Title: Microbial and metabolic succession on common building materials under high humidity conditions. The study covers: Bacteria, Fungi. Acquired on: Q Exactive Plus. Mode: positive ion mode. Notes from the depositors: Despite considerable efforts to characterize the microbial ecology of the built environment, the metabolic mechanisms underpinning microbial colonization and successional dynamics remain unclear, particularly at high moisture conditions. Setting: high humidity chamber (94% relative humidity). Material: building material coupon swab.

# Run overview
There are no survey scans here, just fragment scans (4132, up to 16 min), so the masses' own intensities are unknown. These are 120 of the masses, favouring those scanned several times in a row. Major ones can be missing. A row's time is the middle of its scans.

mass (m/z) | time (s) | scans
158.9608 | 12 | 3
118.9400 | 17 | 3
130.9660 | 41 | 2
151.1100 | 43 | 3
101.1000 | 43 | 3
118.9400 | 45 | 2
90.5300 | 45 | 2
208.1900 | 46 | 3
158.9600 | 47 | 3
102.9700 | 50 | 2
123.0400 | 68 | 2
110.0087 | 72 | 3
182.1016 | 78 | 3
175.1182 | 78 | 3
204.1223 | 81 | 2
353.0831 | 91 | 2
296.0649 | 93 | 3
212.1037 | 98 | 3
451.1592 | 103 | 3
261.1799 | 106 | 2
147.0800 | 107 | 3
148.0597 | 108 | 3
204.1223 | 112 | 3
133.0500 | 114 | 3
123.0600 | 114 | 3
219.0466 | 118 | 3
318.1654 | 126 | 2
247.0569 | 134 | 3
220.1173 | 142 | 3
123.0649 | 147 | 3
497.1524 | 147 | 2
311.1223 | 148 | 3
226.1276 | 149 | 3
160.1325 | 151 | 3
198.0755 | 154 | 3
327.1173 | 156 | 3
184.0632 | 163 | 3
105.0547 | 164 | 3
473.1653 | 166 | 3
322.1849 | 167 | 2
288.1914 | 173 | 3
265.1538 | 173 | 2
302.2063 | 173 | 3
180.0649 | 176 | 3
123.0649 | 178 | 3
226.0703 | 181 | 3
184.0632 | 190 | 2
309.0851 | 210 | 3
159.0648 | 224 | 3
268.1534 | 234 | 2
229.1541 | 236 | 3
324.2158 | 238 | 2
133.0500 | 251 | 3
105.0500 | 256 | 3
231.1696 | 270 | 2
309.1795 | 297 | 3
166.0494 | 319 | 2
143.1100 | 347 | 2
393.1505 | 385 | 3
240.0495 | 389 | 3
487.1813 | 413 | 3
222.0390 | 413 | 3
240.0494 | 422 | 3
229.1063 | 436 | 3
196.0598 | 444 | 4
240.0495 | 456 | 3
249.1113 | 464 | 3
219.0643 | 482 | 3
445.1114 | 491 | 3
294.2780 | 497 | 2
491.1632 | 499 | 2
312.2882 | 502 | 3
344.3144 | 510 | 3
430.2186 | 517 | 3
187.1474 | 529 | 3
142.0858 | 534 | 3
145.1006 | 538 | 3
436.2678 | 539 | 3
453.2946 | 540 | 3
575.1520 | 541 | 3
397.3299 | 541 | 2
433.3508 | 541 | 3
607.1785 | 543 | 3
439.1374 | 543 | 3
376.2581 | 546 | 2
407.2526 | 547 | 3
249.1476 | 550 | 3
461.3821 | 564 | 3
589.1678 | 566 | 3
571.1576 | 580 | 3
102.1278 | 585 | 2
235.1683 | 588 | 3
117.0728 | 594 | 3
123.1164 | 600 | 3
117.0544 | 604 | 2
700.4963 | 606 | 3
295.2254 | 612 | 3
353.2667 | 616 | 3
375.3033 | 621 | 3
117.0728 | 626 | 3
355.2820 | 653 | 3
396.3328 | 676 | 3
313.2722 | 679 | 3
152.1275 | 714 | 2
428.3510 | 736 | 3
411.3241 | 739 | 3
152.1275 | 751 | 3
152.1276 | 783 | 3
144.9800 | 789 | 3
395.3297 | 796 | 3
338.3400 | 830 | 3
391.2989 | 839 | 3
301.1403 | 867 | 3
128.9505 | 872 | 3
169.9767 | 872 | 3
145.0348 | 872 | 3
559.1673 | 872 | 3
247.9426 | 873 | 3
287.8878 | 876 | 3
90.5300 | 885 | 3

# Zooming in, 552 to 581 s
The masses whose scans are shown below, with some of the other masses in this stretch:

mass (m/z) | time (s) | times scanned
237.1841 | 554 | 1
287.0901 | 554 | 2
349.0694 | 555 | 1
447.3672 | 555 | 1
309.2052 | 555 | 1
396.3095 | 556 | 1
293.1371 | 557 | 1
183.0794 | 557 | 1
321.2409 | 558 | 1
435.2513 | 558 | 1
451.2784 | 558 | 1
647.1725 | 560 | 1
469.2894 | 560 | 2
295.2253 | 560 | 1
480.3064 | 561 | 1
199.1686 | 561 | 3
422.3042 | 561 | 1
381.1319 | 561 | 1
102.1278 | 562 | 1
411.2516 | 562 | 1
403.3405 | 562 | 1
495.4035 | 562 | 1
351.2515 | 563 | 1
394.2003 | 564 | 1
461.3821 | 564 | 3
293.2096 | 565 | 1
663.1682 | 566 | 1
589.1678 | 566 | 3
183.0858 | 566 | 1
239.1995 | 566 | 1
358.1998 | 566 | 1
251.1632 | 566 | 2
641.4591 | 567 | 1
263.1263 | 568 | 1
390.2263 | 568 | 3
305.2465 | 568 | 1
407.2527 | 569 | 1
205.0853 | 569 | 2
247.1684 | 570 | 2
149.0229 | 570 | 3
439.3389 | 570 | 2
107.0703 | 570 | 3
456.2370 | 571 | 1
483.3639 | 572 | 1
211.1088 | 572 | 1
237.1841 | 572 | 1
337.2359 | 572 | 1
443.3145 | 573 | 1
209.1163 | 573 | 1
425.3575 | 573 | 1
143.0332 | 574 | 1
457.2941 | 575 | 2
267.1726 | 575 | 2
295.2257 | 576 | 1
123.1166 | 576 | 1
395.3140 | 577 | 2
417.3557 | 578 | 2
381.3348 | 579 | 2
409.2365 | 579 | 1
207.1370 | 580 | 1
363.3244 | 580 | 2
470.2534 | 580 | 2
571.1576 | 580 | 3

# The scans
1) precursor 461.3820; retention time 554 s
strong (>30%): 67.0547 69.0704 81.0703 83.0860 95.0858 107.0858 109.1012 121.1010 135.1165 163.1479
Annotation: Ion C26H53O6+, likely [M+H]+ of C26H52O6; structure open.
Ranked candidates for C26H52O6 [M+H]+:
  CCCCCCCCCC(O)C(O)CCC(O)C(O)CCCCCCCCCCC(=O)O (in silico) 0.09
  2,16,17,21-tetrahydroxyhexacosanoic acid, CCCCCC(O)CCCC(O)C(O)CCCCCCCCCCCCCC(O)C(=O)O 0.05
  none of these 0.86
Annotated peaks:
  67.0547 C5H7+
  69.0704 C5H9+
  81.0703 C6H9+
  83.0860 C6H11+
  95.0858 C7H11+
  107.0858 C8H11+
  109.1012 C8H13+
  121.1010 C9H13+
  135.1165 C10H15+
  163.1479 C12H19+

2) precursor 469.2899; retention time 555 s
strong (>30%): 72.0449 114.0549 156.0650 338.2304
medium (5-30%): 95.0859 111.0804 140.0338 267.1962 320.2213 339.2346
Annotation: Best ion formula, uncertain: C24H41N2O7+.
Annotated peaks:
  72.0449 C3H6NO+
  95.0859 C7H11+
  111.0804 C7H11O+
  114.0549 C5H8NO2+
  140.0338 C6H6NO3+
  156.0650 C7H10NO3+
  267.1962 C16H27O3+
  320.2213 C19H30NO3+

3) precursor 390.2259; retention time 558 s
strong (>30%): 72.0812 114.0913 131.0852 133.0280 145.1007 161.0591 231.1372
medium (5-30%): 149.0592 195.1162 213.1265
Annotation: The ion is C22H32NO5+.
Annotated peaks:
  72.0812 C4H10N+
  114.0913 C6H12NO+
  131.0852 C10H11+
  133.0280 C8H5O2+
  145.1007 C11H13+
  149.0592 C9H9O2+
  161.0591 C10H9O2+
  195.1162 C15H15+
  213.1265 C15H17O+
  231.1372 C15H19O2+

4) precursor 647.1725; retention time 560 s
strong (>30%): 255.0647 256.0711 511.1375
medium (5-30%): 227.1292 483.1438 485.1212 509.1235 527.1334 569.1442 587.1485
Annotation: Best ion formula, uncertain: C34H31O13+.
Annotated peaks:
  255.0647 C15H11O4+
  483.1438 C29H23O7+
  485.1212 C28H21O8+
  509.1235 C30H21O8+
  511.1375 C30H23O8+
  527.1334 C30H23O9+
  569.1442 C32H25O10+

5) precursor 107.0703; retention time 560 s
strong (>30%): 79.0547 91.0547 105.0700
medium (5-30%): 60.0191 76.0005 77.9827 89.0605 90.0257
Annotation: Ion C4H11O3+, likely [M+H]+ of C4H10O3; structure open. Much of the strong signal is not assigned to this ion.

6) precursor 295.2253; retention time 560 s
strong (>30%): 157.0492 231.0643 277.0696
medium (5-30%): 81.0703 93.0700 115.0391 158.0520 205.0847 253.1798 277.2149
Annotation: The ion is C18H31O3+. Much of the strong signal is not assigned to this ion.

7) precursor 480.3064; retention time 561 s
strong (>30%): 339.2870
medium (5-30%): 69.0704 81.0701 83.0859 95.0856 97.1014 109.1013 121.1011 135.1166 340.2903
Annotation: LPE 18:1, C23H46NO7P, [M+H]+; lysophosphatidylethanolamine by its class-specific fragments.
Annotated peaks:
  69.0704 C5H9+
  81.0701 C6H9+
  83.0859 C6H11+
  95.0856 C7H11+
  97.1014 C7H13+
  109.1013 C8H13+
  121.1011 C9H13+
  135.1166 C10H15+

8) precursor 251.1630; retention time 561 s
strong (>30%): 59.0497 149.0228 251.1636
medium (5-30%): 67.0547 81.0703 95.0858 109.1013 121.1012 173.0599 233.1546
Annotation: Ion C15H23O3+, likely [M+H]+ of C15H22O3; structure open.

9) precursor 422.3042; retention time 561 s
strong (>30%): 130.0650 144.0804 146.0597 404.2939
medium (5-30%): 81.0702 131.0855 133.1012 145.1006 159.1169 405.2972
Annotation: The ion is C28H40NO2+.
Annotated peaks:
  81.0702 C6H9+
  130.0650 C9H8N+
  131.0855 C10H11+
  133.1012 C10H13+
  144.0804 C10H10N+
  145.1006 C11H13+
  146.0597 C9H8NO+
  159.1169 C12H15+
  404.2939 C28H38NO+

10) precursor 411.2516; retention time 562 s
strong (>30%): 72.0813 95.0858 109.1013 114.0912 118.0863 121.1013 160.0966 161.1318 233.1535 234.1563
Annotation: Fragments with one fitting formula: 161.1318 C12H17+, 160.0966 C7H14NO3+, 121.1013 C9H13+, 118.0863 C5H12NO2+, 114.0912 C6H12NO+, 109.1013 C8H13+, 95.0858 C7H11+, 72.0813 C4H10N+.

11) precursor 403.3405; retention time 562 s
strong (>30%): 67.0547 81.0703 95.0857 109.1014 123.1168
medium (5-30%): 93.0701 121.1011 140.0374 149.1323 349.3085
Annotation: Ion C23H47O5+, likely [M+H]+ of C23H46O5; structure open. Likely class: Fatty Acyls.
Annotated peaks:
  67.0547 C5H7+
  81.0703 C6H9+
  93.0701 C7H9+
  95.0857 C7H11+
  109.1014 C8H13+
  121.1011 C9H13+
  123.1168 C9H15+
  149.1323 C11H17+
  349.3085 C23H41O2+

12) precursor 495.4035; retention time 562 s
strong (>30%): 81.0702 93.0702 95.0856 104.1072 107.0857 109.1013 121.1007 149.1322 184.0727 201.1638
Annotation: Fragments with one fitting formula: 149.1322 C11H17+, 121.1007 C9H13+, 109.1013 C8H13+, 107.0857 C8H11+, 104.1072 C5H14NO+, 95.0856 C7H11+, 93.0702 C7H9+, 81.0702 C6H9+. Often a marker: 104.1072 (choline); isomers are possible.

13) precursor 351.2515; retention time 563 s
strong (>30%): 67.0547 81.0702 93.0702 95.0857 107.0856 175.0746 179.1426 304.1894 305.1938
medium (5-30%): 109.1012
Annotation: Ion C21H35O4+, likely [M+H]+ of C21H34O4; structure open.
Annotated peaks:
  67.0547 C5H7+
  81.0702 C6H9+
  93.0702 C7H9+
  95.0857 C7H11+
  107.0856 C8H11+
  109.1012 C8H13+
  175.0746 C11H11O2+
  179.1426 C12H19O+

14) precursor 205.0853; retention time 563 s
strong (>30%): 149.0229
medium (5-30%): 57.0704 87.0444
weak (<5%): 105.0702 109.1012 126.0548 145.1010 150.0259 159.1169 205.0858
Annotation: The ion is C12H13O3+.
Annotated peaks:
  57.0704 C4H9+
  87.0444 C4H7O2+
  149.0229 C8H5O3+
  205.0858 C12H13O3+ precursor

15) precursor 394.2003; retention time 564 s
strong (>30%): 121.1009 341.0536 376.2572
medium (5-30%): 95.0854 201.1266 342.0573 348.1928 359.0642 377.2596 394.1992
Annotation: Fragments with one fitting formula: 121.1009 C9H13+, 95.0854 C7H11+.

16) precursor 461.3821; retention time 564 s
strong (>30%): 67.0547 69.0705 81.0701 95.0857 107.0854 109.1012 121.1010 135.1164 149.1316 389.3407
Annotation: Ion C26H53O6+, likely [M+H]+ of C26H52O6; structure open.
Ranked candidates for C26H52O6 [M+H]+:
  CCCCCCCCCC(O)C(O)CCC(O)C(O)CCCCCCCCCCC(=O)O (in silico) 0.09
  2,16,17,21-tetrahydroxyhexacosanoic acid, CCCCCC(O)CCCC(O)C(O)CCCCCCCCCCCCCC(O)C(=O)O 0.05
  none of these 0.86
Annotated peaks:
  67.0547 C5H7+
  69.0705 C5H9+
  81.0701 C6H9+
  95.0857 C7H11+
  107.0854 C8H11+
  109.1012 C8H13+
  121.1010 C9H13+
  135.1164 C10H15+
  149.1316 C11H17+
  389.3407 C26H45O2+

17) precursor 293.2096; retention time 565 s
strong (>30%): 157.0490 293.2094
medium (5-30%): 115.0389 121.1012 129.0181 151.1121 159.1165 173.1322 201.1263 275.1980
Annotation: The ion is C18H29O3+. A better scan would help confirm this. Much of the strong signal is not assigned to this ion.

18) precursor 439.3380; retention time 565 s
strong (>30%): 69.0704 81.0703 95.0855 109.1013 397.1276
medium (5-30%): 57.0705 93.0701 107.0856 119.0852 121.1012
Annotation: Fragments with one fitting formula: 121.1012 C9H13+, 119.0852 C9H11+, 109.1013 C8H13+, 107.0856 C8H11+, 95.0855 C7H11+, 93.0701 C7H9+, 81.0703 C6H9+, 69.0704 C5H9+, 57.0705 C4H9+.

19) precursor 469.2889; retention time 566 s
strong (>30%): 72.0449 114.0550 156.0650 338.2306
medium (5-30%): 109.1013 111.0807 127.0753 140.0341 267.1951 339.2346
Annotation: Best ion formula, uncertain: C24H41N2O7+.
Annotated peaks:
  72.0449 C3H6NO+
  109.1013 C8H13+
  111.0807 C7H11O+
  114.0550 C5H8NO2+
  127.0753 C7H11O2+
  140.0341 C6H6NO3+
  156.0650 C7H10NO3+
  267.1951 C16H27O3+

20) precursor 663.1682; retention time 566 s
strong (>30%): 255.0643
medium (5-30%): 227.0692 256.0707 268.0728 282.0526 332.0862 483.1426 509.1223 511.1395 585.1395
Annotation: Best ion formula, uncertain: C34H31O14+.
Ranked candidates for C34H30O14 [M+H]+:
  Viriditoxin, COC(=O)CC1Cc2cc3c(-c4c(OC)cc(O)c5c(O)c6c(cc45)CC(CC(=O)OC)OC6=O)c(OC)cc(O)c3c(O)c2C(=O)O1 0.22
  none of these 0.78
Annotated peaks:
  227.0692 C14H11O3+
  255.0643 C15H11O4+
  268.0728 C16H12O4+•
  282.0526 C16H10O5+•
  483.1426 C29H23O7+
  509.1223 C30H21O8+
  511.1395 C30H23O8+
  585.1395 C32H25O11+

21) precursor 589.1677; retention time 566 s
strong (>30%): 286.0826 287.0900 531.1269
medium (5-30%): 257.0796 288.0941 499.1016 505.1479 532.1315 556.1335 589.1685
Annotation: Ion C32H29O11+, likely [M+H]+ of C32H28O11; structure open. Likely class: Naphthopyrans.
Ranked candidates for C32H28O11 [M+H]+:
  Aurasperone E, COc1cc(OC)c2c(O)c3c(=O)cc(C)oc3c(-c3c(OC)cc4cc5c(c(O)c4c3OC)C(=O)CC(C)(O)O5)c2c1 0.07
  Rubasperone F, COc1cc(OC)c2c(O)c3c(=O)cc(C)oc3c(-c3c(OC)cc(OC)c4c(O)c5c(cc34)OC(C)(O)CC5=O)c2c1 0.04
  2-hydroxydihydronigerone, COc1cc(OC)c2c(O)c3c(c(-c4c5cc(OC)cc(OC)c5c(O)c5c(=O)cc(C)oc45)c2c1)OC(C)(O)CC3=O 0.03
  none of these 0.86
Annotated peaks:
  257.0796 C15H13O4+
  286.0826 C16H14O5+•
  287.0900 C16H15O5+
  499.1016 C28H19O9+
  505.1479 C28H25O9+
  531.1269 C29H23O10+
  556.1335 C31H24O10+•
  589.1685 C32H29O11+ precursor

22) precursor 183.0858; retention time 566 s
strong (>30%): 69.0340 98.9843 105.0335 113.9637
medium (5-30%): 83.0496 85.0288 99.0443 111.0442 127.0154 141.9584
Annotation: Tentatively Mannitol, OCC(O)C(O)C(O)C(O)CO or a related isomer (C6H14O6, [M+H]+).

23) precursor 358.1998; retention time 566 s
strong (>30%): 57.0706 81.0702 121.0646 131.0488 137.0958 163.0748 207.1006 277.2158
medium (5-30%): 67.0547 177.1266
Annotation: The ion is C21H28NO4+.
Annotated peaks:
  57.0706 C4H9+
  67.0547 C5H7+
  81.0702 C6H9+
  121.0646 C8H9O+
  131.0488 C9H7O+
  137.0958 C9H13O+
  163.0748 C10H11O2+
  177.1266 C12H17O+
  207.1006 C12H15O3+

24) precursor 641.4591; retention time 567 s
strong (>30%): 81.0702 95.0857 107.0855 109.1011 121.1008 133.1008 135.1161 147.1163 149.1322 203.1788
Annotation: Best ion formula, uncertain: C36H65O9+. Another ion of the same compound would help confirm this.
Annotated peaks:
  81.0702 C6H9+
  95.0857 C7H11+
  107.0855 C8H11+
  109.1011 C8H13+
  121.1008 C9H13+
  133.1008 C10H13+
  135.1161 C10H15+
  147.1163 C11H15+
  149.1322 C11H17+
  203.1788 C15H23+

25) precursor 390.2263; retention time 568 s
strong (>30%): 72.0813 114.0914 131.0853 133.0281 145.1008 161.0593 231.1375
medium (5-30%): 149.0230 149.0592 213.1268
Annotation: The ion is C22H32NO5+. Likely class: Naphthofurans.
Annotated peaks:
  72.0813 C4H10N+
  114.0914 C6H12NO+
  131.0853 C10H11+
  133.0281 C8H5O2+
  145.1008 C11H13+
  149.0230 C8H5O3+
  149.0592 C9H9O2+
  161.0593 C10H9O2+
  213.1268 C15H17O+
  231.1375 C15H19O2+

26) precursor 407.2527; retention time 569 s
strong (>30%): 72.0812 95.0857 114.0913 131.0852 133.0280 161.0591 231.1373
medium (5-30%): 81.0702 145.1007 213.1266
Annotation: [M+NH4]+ of C22H31NO5; best candidate, uncertain: Purpuride D, CC(=O)NC(C(=O)OC1CCC(C)(C)C2C=CC3=C(COC3=O)C12C)C(C)C.
Ranked candidates for C22H31NO5 [M+NH4]+:
  Purpuride D, CC(=O)NC(C(=O)OC1CCC(C)(C)C2C=CC3=C(COC3=O)C12C)C(C)C 0.66
  none of these 0.34
Annotated peaks:
  72.0812 C4H10N+
  81.0702 C6H9+
  95.0857 C7H11+
  114.0913 C6H12NO+
  131.0852 C10H11+
  133.0280 C8H5O2+
  145.1007 C11H13+
  161.0591 C10H9O2+
  213.1266 C15H17O+
  231.1373 C15H19O2+

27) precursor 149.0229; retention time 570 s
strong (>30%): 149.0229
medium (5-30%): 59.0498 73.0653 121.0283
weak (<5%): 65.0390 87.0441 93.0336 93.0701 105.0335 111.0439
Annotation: The ion is C8H5O3+.

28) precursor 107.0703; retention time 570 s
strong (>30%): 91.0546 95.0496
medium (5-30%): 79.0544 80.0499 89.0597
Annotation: The ion is C4H11O3+. A better scan would help confirm this.

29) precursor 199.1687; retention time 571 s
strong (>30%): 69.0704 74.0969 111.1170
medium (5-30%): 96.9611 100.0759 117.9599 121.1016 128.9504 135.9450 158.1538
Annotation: Ion C12H23O2+, likely [M+H]+ of C12H22O2; structure open.
Annotated peaks:
  69.0704 C5H9+
  111.1170 C8H15+
  121.1016 C9H13+

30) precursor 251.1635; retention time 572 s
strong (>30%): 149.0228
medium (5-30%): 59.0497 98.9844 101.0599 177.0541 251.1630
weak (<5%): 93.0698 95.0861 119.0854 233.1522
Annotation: Ion C15H23O3+, likely [M+H]+ of C15H22O3; structure open. Much of the strong signal is not assigned to this ion.

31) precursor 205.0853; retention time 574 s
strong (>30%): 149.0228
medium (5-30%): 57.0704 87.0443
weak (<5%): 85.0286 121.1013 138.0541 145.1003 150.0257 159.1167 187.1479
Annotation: The ion is C12H13O3+.
Annotated peaks:
  57.0704 C4H9+
  87.0443 C4H7O2+
  149.0228 C8H5O3+

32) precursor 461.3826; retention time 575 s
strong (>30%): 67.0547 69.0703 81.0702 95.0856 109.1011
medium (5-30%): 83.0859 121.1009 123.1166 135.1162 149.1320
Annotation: Best ion formula, uncertain: C26H53O6+.
Ranked candidates for C26H52O6 [M+H]+:
  [1,2,2,3,3-pentakis(hydroxymethyl)cycloicosyl]methanol, OCC1(CO)CCCCCCCCCCCCCCCCCC(CO)(CO)C1(CO)CO 0.10
  none of these 0.90
Annotated peaks:
  67.0547 C5H7+
  69.0703 C5H9+
  81.0702 C6H9+
  83.0859 C6H11+
  95.0856 C7H11+
  109.1011 C8H13+
  121.1009 C9H13+
  123.1166 C9H15+
  135.1162 C10H15+
  149.1320 C11H17+

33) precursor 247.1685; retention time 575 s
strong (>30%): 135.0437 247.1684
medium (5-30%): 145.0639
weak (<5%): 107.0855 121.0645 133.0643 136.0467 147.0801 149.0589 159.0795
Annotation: The ion is C16H23O2+.
Annotated peaks:
  121.0645 C8H9O+
  133.0643 C9H9O+
  135.0437 C8H7O2+
  145.0639 C10H9O+
  159.0795 C11H11O+
  247.1684 C16H23O2+ precursor

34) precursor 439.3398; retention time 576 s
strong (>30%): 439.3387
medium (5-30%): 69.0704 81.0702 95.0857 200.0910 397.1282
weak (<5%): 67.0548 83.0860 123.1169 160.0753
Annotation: Best ion formula, uncertain: C24H48NaO5+. Another ion of the same compound would help confirm this.
Annotated peaks:
  67.0548 C5H7+
  69.0704 C5H9+
  81.0702 C6H9+
  83.0860 C6H11+
  95.0857 C7H11+
  123.1169 C9H15+
  439.3387 C24H48NaO5+ precursor

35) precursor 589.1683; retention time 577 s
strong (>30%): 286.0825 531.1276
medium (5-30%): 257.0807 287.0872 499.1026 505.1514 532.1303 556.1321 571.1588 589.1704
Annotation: Ion C32H29O11+, likely [M+H]+ of C32H28O11; structure open.
Ranked candidates for C32H28O11 [M+H]+:
  Aurasperone E, COc1cc(OC)c2c(O)c3c(=O)cc(C)oc3c(-c3c(OC)cc4cc5c(c(O)c4c3OC)C(=O)CC(C)(O)O5)c2c1 0.07
  Rubasperone F, COc1cc(OC)c2c(O)c3c(=O)cc(C)oc3c(-c3c(OC)cc(OC)c4c(O)c5c(cc34)OC(C)(O)CC5=O)c2c1 0.04
  2-hydroxydihydronigerone, COc1cc(OC)c2c(O)c3c(c(-c4c5cc(OC)cc(OC)c5c(O)c5c(=O)cc(C)oc45)c2c1)OC(C)(O)CC3=O 0.03
  none of these 0.86
Annotated peaks:
  257.0807 C15H13O4+
  286.0825 C16H14O5+•
  499.1026 C28H19O9+
  531.1276 C29H23O10+
  571.1588 C32H27O10+
  589.1704 C32H29O11+ precursor

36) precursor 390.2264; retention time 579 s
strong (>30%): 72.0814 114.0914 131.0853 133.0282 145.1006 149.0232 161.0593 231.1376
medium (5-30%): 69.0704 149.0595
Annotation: The ion is C22H32NO5+. Likely class: Naphthofurans.
Annotated peaks:
  69.0704 C5H9+
  72.0814 C4H10N+
  114.0914 C6H12NO+
  131.0853 C10H11+
  133.0282 C8H5O2+
  145.1006 C11H13+
  149.0232 C8H5O3+
  149.0595 C9H9O2+
  161.0593 C10H9O2+
  231.1376 C15H19O2+

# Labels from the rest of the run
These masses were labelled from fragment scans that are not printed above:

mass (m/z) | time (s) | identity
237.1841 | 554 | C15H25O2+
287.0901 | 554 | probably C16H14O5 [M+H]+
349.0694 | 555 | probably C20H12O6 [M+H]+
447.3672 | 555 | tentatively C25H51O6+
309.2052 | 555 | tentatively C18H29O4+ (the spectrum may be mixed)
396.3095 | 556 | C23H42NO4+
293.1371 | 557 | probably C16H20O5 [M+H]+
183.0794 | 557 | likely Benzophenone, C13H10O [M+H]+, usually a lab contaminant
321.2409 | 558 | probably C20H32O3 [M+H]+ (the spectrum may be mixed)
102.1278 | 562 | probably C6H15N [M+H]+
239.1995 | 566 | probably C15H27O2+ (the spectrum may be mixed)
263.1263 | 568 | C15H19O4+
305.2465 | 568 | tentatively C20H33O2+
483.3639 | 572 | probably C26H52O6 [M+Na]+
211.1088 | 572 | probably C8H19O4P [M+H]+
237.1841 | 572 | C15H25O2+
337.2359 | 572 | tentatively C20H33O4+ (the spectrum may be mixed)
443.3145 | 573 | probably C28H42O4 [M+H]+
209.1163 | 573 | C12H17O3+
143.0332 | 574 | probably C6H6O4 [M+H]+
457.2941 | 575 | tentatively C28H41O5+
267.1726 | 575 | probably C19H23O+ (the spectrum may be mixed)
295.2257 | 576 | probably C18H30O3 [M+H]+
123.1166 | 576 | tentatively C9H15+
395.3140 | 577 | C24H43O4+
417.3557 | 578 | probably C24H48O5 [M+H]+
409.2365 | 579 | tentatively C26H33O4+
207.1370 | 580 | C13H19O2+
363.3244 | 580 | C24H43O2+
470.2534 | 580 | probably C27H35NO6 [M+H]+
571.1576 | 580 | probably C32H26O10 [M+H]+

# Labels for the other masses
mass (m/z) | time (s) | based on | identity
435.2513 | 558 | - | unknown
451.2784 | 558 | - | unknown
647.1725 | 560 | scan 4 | tentatively C34H31O13+
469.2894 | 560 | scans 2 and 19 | tentatively C24H41N2O7+
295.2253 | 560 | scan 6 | probably C18H31O3+ (the spectrum may be mixed)
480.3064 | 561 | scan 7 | LPE 18:1, C23H46NO7P [M+H]+
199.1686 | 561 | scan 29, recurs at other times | probably C12H22O2 [M+H]+ (perhaps background, or a peak's tail)
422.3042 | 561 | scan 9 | C28H40NO2+
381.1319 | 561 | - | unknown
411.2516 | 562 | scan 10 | unknown
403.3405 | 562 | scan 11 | probably C23H46O5 [M+H]+
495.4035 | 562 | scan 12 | unknown
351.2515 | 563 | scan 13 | probably C21H34O4 [M+H]+
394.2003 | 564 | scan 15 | unknown
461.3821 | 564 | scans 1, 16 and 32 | probably C26H52O6 [M+H]+
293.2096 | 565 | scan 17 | probably C18H29O3+ (the spectrum may be mixed)
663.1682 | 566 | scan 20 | tentatively C34H31O14+
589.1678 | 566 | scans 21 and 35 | probably C32H28O11 [M+H]+
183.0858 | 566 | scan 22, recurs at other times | tentatively Mannitol or an isomer, C6H14O6 [M+H]+ (perhaps background, or a peak's tail)
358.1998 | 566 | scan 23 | C21H28NO4+
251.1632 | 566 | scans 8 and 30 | probably C15H22O3 [M+H]+
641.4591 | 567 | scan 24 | tentatively C36H65O9+
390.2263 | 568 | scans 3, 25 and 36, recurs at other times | C22H32NO5+ (perhaps background, or a peak's tail)
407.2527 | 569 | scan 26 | tentatively Purpuride D, C22H31NO5 [M+NH4]+
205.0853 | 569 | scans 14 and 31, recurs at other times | C12H13O3+ (perhaps background, or a peak's tail)
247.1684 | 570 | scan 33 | C16H23O2+
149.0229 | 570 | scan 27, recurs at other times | probably C8H5O3+ (perhaps background, or a peak's tail)
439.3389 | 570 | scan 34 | tentatively C24H48NaO5+
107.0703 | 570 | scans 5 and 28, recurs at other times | probably C4H10O3 [M+H]+ (the spectrum may be mixed) (perhaps background, or a peak's tail)
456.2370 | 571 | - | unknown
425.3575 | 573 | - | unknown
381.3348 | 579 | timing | probably [M+H-2H2O]+ of the molecule that gives 417.3557 (C24H48O5)

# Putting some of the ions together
- At 578 s, 2 masses probably come from one molecule, C24H48O5: 417.3557 [M+H]+ and 381.3348 [M+H-2H2O]+.